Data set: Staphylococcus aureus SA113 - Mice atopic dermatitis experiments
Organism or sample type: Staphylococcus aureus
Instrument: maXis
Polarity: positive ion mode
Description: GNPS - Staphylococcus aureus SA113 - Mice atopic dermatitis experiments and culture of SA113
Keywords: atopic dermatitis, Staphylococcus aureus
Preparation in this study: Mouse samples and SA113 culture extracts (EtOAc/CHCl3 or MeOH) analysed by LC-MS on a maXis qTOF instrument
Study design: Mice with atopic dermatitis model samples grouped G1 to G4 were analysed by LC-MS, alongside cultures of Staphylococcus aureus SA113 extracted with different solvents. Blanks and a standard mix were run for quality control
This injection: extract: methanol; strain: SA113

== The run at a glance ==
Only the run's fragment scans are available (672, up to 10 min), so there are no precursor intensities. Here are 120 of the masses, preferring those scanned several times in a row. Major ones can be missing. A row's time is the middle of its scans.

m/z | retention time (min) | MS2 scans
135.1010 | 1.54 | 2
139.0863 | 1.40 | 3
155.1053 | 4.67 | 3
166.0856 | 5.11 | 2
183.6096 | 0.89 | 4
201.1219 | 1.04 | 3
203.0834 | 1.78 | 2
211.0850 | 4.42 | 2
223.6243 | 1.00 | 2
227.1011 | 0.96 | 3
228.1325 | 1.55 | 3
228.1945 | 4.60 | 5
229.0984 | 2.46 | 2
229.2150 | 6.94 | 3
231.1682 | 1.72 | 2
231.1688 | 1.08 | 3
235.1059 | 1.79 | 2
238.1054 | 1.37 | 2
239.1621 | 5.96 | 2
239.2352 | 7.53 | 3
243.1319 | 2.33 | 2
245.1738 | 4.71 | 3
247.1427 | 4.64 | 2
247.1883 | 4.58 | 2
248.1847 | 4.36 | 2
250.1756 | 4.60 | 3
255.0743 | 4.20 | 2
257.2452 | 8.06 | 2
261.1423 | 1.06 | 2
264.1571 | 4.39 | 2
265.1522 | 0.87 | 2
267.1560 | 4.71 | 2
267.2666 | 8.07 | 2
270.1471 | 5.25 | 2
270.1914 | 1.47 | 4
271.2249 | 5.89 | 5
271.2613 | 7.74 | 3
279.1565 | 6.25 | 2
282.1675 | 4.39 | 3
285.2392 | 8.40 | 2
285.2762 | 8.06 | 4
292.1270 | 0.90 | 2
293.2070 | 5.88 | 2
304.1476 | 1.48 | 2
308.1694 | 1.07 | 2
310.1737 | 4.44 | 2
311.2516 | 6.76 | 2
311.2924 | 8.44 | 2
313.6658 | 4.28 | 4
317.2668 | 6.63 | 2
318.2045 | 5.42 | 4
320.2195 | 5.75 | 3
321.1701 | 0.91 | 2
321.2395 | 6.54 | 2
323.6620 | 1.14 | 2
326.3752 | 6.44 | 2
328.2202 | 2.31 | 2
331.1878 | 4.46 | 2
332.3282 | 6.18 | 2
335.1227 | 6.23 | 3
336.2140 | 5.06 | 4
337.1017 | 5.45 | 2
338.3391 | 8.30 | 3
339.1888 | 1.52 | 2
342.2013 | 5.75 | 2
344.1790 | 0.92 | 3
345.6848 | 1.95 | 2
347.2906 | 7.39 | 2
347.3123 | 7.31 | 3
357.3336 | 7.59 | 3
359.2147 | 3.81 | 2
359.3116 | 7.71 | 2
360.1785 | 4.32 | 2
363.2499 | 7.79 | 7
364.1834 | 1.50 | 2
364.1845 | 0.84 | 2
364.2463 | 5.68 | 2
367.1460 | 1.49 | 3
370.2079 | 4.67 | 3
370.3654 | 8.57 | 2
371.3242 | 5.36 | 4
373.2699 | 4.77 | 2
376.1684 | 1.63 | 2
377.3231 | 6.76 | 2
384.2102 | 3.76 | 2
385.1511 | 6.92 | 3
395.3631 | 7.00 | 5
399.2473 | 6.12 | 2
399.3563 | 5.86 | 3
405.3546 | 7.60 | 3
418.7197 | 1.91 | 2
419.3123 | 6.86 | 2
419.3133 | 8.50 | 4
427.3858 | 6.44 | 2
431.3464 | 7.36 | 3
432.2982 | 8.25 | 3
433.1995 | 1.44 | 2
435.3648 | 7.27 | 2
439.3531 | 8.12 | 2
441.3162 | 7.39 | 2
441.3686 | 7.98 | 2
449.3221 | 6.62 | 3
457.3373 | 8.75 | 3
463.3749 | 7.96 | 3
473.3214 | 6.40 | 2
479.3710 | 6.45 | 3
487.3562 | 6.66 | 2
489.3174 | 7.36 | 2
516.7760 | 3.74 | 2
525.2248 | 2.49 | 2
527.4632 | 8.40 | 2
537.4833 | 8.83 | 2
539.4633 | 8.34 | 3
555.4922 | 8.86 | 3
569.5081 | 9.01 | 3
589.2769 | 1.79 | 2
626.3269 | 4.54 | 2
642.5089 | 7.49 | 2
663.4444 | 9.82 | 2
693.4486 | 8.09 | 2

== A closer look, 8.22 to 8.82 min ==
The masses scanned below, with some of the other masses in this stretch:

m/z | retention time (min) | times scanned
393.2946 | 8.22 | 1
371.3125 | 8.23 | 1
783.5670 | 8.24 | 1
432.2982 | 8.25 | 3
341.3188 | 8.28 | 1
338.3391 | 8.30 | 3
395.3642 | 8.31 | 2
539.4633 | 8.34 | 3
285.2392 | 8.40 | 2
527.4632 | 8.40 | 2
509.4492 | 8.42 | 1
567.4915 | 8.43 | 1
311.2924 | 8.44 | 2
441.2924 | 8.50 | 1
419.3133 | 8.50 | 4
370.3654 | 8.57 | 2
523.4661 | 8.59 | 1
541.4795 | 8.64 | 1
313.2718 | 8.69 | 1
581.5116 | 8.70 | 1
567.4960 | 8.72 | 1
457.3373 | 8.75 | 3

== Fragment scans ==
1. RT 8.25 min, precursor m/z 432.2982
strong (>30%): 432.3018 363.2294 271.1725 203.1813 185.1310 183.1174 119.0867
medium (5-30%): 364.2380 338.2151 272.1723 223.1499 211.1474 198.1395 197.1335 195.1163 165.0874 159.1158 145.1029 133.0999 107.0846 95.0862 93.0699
Mass differences fit C5H8 to 364.2380. Small ions: 95.0862 C7H11+.

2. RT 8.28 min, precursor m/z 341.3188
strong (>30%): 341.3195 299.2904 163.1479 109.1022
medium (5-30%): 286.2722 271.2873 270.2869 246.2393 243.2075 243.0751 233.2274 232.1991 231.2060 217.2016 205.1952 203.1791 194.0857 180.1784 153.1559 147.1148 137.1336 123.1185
Ion formula probably C25H41+.

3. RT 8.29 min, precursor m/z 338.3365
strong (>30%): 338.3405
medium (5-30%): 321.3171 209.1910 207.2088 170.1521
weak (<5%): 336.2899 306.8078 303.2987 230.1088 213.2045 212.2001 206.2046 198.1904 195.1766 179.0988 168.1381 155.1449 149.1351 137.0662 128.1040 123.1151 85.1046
The ion is C22H44NO+. A better scan would help confirm this.

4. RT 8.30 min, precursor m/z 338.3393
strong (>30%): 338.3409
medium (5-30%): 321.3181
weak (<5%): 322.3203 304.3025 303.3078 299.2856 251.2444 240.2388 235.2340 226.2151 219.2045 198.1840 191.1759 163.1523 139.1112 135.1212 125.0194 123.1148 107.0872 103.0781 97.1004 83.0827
Likely the lipid FA 22:1 amide (C22H43NO, [M+H]+). (p = 0.75).
Peaks:
m/z 97.1004 C7H13+
m/z 107.0872 C8H11+
m/z 139.1112 C9H15O+
m/z 198.1840 C12H24NO+
m/z 226.2151 C14H28NO+
m/z 303.3078 C22H39+ loss of H2O + NH3
m/z 304.3025 C21H38N+
m/z 321.3181 C22H41O+ loss of NH3
m/z 338.3409 precursor

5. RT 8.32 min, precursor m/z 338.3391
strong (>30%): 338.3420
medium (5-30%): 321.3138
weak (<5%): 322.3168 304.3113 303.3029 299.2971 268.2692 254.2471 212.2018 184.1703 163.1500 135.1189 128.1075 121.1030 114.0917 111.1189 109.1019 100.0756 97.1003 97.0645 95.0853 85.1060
Tentatively the lipid FA 22:1 amide (C22H43NO, [M+H]+). (p = 0.55).
Peaks:
m/z 95.0853 C7H11+
m/z 97.0645 C6H9O+
m/z 97.1003 C7H13+
m/z 100.0756 C5H10NO+
m/z 109.1019 C8H13+
m/z 114.0917 C6H12NO+
m/z 121.1030 C9H13+
m/z 128.1075 C7H14NO+
m/z 163.1500 C12H19+
m/z 184.1703 C11H22NO+
m/z 212.2018 C13H26NO+
m/z 254.2471 C16H32NO+ loss of C6H12
m/z 303.3029 C22H39+ loss of H2O + NH3
m/z 321.3138 C22H41O+ loss of NH3
m/z 338.3420 precursor

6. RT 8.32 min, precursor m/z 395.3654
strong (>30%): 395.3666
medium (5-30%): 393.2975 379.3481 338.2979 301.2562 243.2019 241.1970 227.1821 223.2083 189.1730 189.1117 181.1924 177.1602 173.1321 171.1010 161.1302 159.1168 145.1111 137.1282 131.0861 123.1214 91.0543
Ion formula probably C29H47+. The call may need more than this one scan.

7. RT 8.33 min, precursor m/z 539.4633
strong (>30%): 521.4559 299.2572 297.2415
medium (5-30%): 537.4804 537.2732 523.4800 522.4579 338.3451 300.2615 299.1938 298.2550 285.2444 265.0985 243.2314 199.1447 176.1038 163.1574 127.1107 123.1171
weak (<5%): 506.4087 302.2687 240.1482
Ion formula probably C33H63O5+.
Peaks:
m/z 123.1171 C9H15+
m/z 127.1107 C8H15O+
m/z 243.2314 C15H31O2+
m/z 285.2444 C17H33O3+
m/z 297.2415 C18H33O3+
m/z 299.2572 C18H35O3+
m/z 521.4559 C33H61O4+ loss of H2O

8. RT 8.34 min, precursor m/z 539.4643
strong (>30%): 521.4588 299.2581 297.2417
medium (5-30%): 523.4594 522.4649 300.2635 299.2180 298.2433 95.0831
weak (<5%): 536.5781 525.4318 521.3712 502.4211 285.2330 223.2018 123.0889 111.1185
Ion formula probably C33H63O5+.
Peaks:
m/z 297.2417 C18H33O3+
m/z 299.2581 C18H35O3+
m/z 521.4588 C33H61O4+ loss of H2O

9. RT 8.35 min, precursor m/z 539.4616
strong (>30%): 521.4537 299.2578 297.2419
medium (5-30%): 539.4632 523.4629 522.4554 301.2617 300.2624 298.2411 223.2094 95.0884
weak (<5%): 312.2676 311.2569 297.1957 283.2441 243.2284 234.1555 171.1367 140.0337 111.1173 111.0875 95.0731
C33H63O5+; most likely C33H62O5 as [M+H]+. No structure assigned. (p = 0.76).
Peaks:
m/z 171.1367 C10H19O2+
m/z 297.2419 C18H33O3+
m/z 299.2578 C18H35O3+
m/z 521.4537 C33H61O4+ loss of H2O
m/z 539.4632 precursor

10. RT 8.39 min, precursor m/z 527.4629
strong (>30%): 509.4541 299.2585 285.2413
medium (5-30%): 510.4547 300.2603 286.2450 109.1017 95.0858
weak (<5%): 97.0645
Ion formula probably C32H63O5+.
Peaks:
m/z 95.0858 C7H11+
m/z 109.1017 C8H13+
m/z 285.2413 C17H33O3+
m/z 299.2585 C18H35O3+
m/z 509.4541 C32H61O4+ loss of H2O

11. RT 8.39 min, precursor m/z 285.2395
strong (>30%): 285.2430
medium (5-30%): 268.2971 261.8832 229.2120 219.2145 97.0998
Ion formula probably C17H33O3+. Possibly formed in the source.

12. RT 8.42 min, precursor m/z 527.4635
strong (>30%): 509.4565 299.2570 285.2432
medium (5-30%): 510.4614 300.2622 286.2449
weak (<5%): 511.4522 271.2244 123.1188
Ion formula probably C32H63O5+.
Peaks:
m/z 285.2432 C17H33O3+
m/z 299.2570 C18H35O3+
m/z 509.4565 C32H61O4+ loss of H2O

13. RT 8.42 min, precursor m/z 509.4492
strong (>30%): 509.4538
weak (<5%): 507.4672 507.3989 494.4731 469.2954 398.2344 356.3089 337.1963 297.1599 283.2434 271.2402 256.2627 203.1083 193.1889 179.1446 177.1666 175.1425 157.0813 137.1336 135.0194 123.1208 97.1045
Ion formula probably C32H61O4+. This ion alone may not settle the call.

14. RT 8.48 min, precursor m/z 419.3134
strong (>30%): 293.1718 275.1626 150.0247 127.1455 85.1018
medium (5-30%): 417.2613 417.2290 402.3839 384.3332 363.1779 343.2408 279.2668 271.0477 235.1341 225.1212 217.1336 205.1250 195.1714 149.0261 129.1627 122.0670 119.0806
Ion formula probably C26H43O4+. Some main peaks are unassigned, so the spectrum may be mixed.

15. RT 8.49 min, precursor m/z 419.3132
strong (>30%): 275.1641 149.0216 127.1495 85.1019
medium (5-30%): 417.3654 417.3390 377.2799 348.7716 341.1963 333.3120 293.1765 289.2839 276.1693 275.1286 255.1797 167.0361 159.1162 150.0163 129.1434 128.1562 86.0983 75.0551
The ion is C26H43O4+. A better scan would help confirm this.

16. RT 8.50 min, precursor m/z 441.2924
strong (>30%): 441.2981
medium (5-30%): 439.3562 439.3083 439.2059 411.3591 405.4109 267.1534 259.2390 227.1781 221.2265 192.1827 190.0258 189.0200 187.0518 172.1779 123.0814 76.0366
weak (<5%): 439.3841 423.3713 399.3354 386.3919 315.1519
The ion is C26H42NaO4+. This ion alone may not settle the call.

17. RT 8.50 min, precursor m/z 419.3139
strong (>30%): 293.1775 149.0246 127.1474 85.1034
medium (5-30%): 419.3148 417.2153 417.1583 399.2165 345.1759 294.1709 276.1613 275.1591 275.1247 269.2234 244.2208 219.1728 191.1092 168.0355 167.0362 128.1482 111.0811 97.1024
C26H43O4+; most likely C26H42O4 as [M+H]+. No structure assigned. (p = 0.80). Likely class: Benzene and substituted derivatives.
Peaks:
m/z 97.1024 C7H13+
m/z 111.0811 C7H11O+
m/z 127.1474 C9H19+
m/z 149.0246 C8H5O3+
m/z 219.1728 C15H23O+
m/z 293.1775 C17H25O4+
m/z 419.3148 precursor

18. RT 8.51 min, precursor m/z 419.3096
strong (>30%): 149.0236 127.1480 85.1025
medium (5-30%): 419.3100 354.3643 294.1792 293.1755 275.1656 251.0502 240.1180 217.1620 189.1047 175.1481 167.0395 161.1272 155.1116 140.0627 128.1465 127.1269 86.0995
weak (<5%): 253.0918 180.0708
[M+H]+ of C26H42O4; a weak lead is Diisononyl phthalate, CC(C)CCCCCCOC(=O)c1ccccc1C(=O)OCCCCCCC(C)C or something close to it. (p = 0.61).
Possible structures for C26H42O4 [M+H]+ (probability):
Diisononyl phthalate, CC(C)CCCCCCOC(=O)c1ccccc1C(=O)OCCCCCCC(C)C (0.42)
Bis(3,5,5-trimethylhexyl) phthalate, CC(CCOC(=O)c1ccccc1C(=O)OCCC(C)CC(C)(C)C)CC(C)(C)C (0.06)
Di(2,6-dimethyl-4-heptyl) phthalate, CC(C)CC(CC(C)C)OC(=O)c1ccccc1C(=O)OC(CC(C)C)CC(C)C (0.03)
bis(4,6-dimethylheptyl) benzene-1,2-dicarboxylate, CC(C)CC(C)CCCOC(=O)c1ccccc1C(=O)OCCCC(C)CC(C)C (0.03)
not listed (0.46)
Peaks:
m/z 85.1025 C6H13+
m/z 127.1480 C9H19+
m/z 149.0236 C8H5O3+
m/z 175.1481 C13H19+
m/z 275.1656 C17H23O3+
m/z 293.1755 C17H25O4+

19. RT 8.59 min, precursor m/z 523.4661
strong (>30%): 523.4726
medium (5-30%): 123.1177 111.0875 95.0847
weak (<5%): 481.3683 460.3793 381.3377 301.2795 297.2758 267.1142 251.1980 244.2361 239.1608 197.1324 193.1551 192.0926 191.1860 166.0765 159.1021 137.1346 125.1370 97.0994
Ion formula probably C33H63O4+. This ion alone may not settle the call.

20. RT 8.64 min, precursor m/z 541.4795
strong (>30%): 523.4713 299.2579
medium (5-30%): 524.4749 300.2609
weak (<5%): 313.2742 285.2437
C33H65O5+; most likely C33H64O5 as [M+H]+. No structure assigned. (p = 0.98).
Peaks:
m/z 285.2437 C17H33O3+
m/z 299.2579 C18H35O3+
m/z 313.2742 C19H37O3+
m/z 523.4713 C33H63O4+ loss of H2O

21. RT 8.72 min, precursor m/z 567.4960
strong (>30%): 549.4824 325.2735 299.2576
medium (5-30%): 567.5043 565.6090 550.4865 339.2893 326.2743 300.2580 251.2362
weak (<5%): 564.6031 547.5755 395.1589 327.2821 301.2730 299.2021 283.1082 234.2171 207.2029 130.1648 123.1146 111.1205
Ion formula probably C35H67O5+.
Peaks:
m/z 251.2362 C17H31O+
m/z 299.2576 C18H35O3+
m/z 301.2730 C18H37O3+
m/z 325.2735 C20H37O3+
m/z 339.2893 C21H39O3+
m/z 567.5043 precursor

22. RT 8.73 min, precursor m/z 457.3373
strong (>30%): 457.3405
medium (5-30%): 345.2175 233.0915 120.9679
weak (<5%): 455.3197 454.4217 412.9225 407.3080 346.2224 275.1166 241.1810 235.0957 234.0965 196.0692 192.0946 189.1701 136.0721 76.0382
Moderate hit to Tris(2-ethylhexyl)phosphate, CCCCC(CC)COP(=O)(OCC(CC)CCCC)OCC(CC)CCCC; C24H51O4P as [M+Na]+. The formula is firmer than the structure.
Peaks:
m/z 233.0915 C8H19NaO4P+
m/z 345.2175 C16H35NaO4P+
m/z 457.3405 precursor

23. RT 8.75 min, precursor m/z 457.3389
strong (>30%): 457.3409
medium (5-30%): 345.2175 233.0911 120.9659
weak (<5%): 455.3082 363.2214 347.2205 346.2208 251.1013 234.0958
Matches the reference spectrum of Tris(2-ethylhexyl)phosphate. Formula C24H51O4P, ion [M+Na]+, structure CCCCC(CC)COP(=O)(OCC(CC)CCCC)OCC(CC)CCCC.
Peaks:
m/z 233.0911 C8H19NaO4P+
m/z 345.2175 C16H35NaO4P+
m/z 457.3409 precursor

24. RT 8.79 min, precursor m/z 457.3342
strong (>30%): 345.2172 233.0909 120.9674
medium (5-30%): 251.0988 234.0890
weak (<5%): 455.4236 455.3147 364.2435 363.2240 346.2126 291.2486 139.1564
Likely Tris(2-ethylhexyl)phosphate, CCCCC(CC)COP(=O)(OCC(CC)CCCC)OCC(CC)CCCC (C24H51O4P, [M+Na]+). (p = 0.83).
Possible structures for C24H51O4P [M+Na]+ (probability):
Tris(2-ethylhexyl)phosphate, CCCCC(CC)COP(=O)(OCC(CC)CCCC)OCC(CC)CCCC (0.83)
trioctyl phosphate, CCCCCCCCOP(=O)(OCCCCCCCC)OCCCCCCCC (0.05)
not listed (0.12)
Peaks:
m/z 233.0909 C8H19NaO4P+
m/z 345.2172 C16H35NaO4P+

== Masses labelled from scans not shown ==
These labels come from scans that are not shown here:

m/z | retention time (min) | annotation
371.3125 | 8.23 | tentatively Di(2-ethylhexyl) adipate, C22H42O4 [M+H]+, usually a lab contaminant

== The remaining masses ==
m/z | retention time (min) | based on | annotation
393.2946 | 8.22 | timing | probably [M+Na]+ of the molecule that gives 371.3125 (tentatively Di(2-ethylhexyl) adipate), usually a lab contaminant
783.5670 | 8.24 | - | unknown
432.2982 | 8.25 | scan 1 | unknown
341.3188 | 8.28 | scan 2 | tentatively C25H41+
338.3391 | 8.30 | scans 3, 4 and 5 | likely FA 22:1 amide, C22H43NO [M+H]+, usually a lab contaminant
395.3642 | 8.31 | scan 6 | tentatively C29H47+
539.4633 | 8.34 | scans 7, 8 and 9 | probably C33H62O5 [M+H]+
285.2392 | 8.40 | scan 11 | tentatively C17H33O3+
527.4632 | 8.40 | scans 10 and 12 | tentatively C32H63O5+
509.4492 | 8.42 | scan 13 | tentatively C32H61O4+
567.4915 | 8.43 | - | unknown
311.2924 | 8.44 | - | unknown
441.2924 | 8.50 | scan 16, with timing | probably [M+Na]+ of the molecule that gives 419.3133 (tentatively Diisononyl phthalate or an isomer), usually a lab contaminant
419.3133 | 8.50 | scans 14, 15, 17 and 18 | tentatively Diisononyl phthalate or an isomer, C26H42O4 [M+H]+, usually a lab contaminant
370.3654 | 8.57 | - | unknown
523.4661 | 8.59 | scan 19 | tentatively C33H63O4+
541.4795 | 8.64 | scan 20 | probably C33H64O5 [M+H]+
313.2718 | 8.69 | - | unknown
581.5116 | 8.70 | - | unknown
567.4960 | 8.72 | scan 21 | tentatively C35H67O5+
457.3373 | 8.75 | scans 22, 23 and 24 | putatively Tris(2-ethylhexyl)phosphate, C24H51O4P [M+Na]+, usually a lab contaminant

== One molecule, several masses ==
- At 8.23 min, 2 masses probably come from one molecule, tentatively Di(2-ethylhexyl) adipate (C22H42O4), usually a lab contaminant: 371.3125 [M+H]+ and 393.2946 [M+Na]+.
- At 8.50 min, 2 masses probably come from one molecule, tentatively Diisononyl phthalate or an isomer (C26H42O4), usually a lab contaminant: 419.3133 [M+H]+ and 441.2924 [M+Na]+.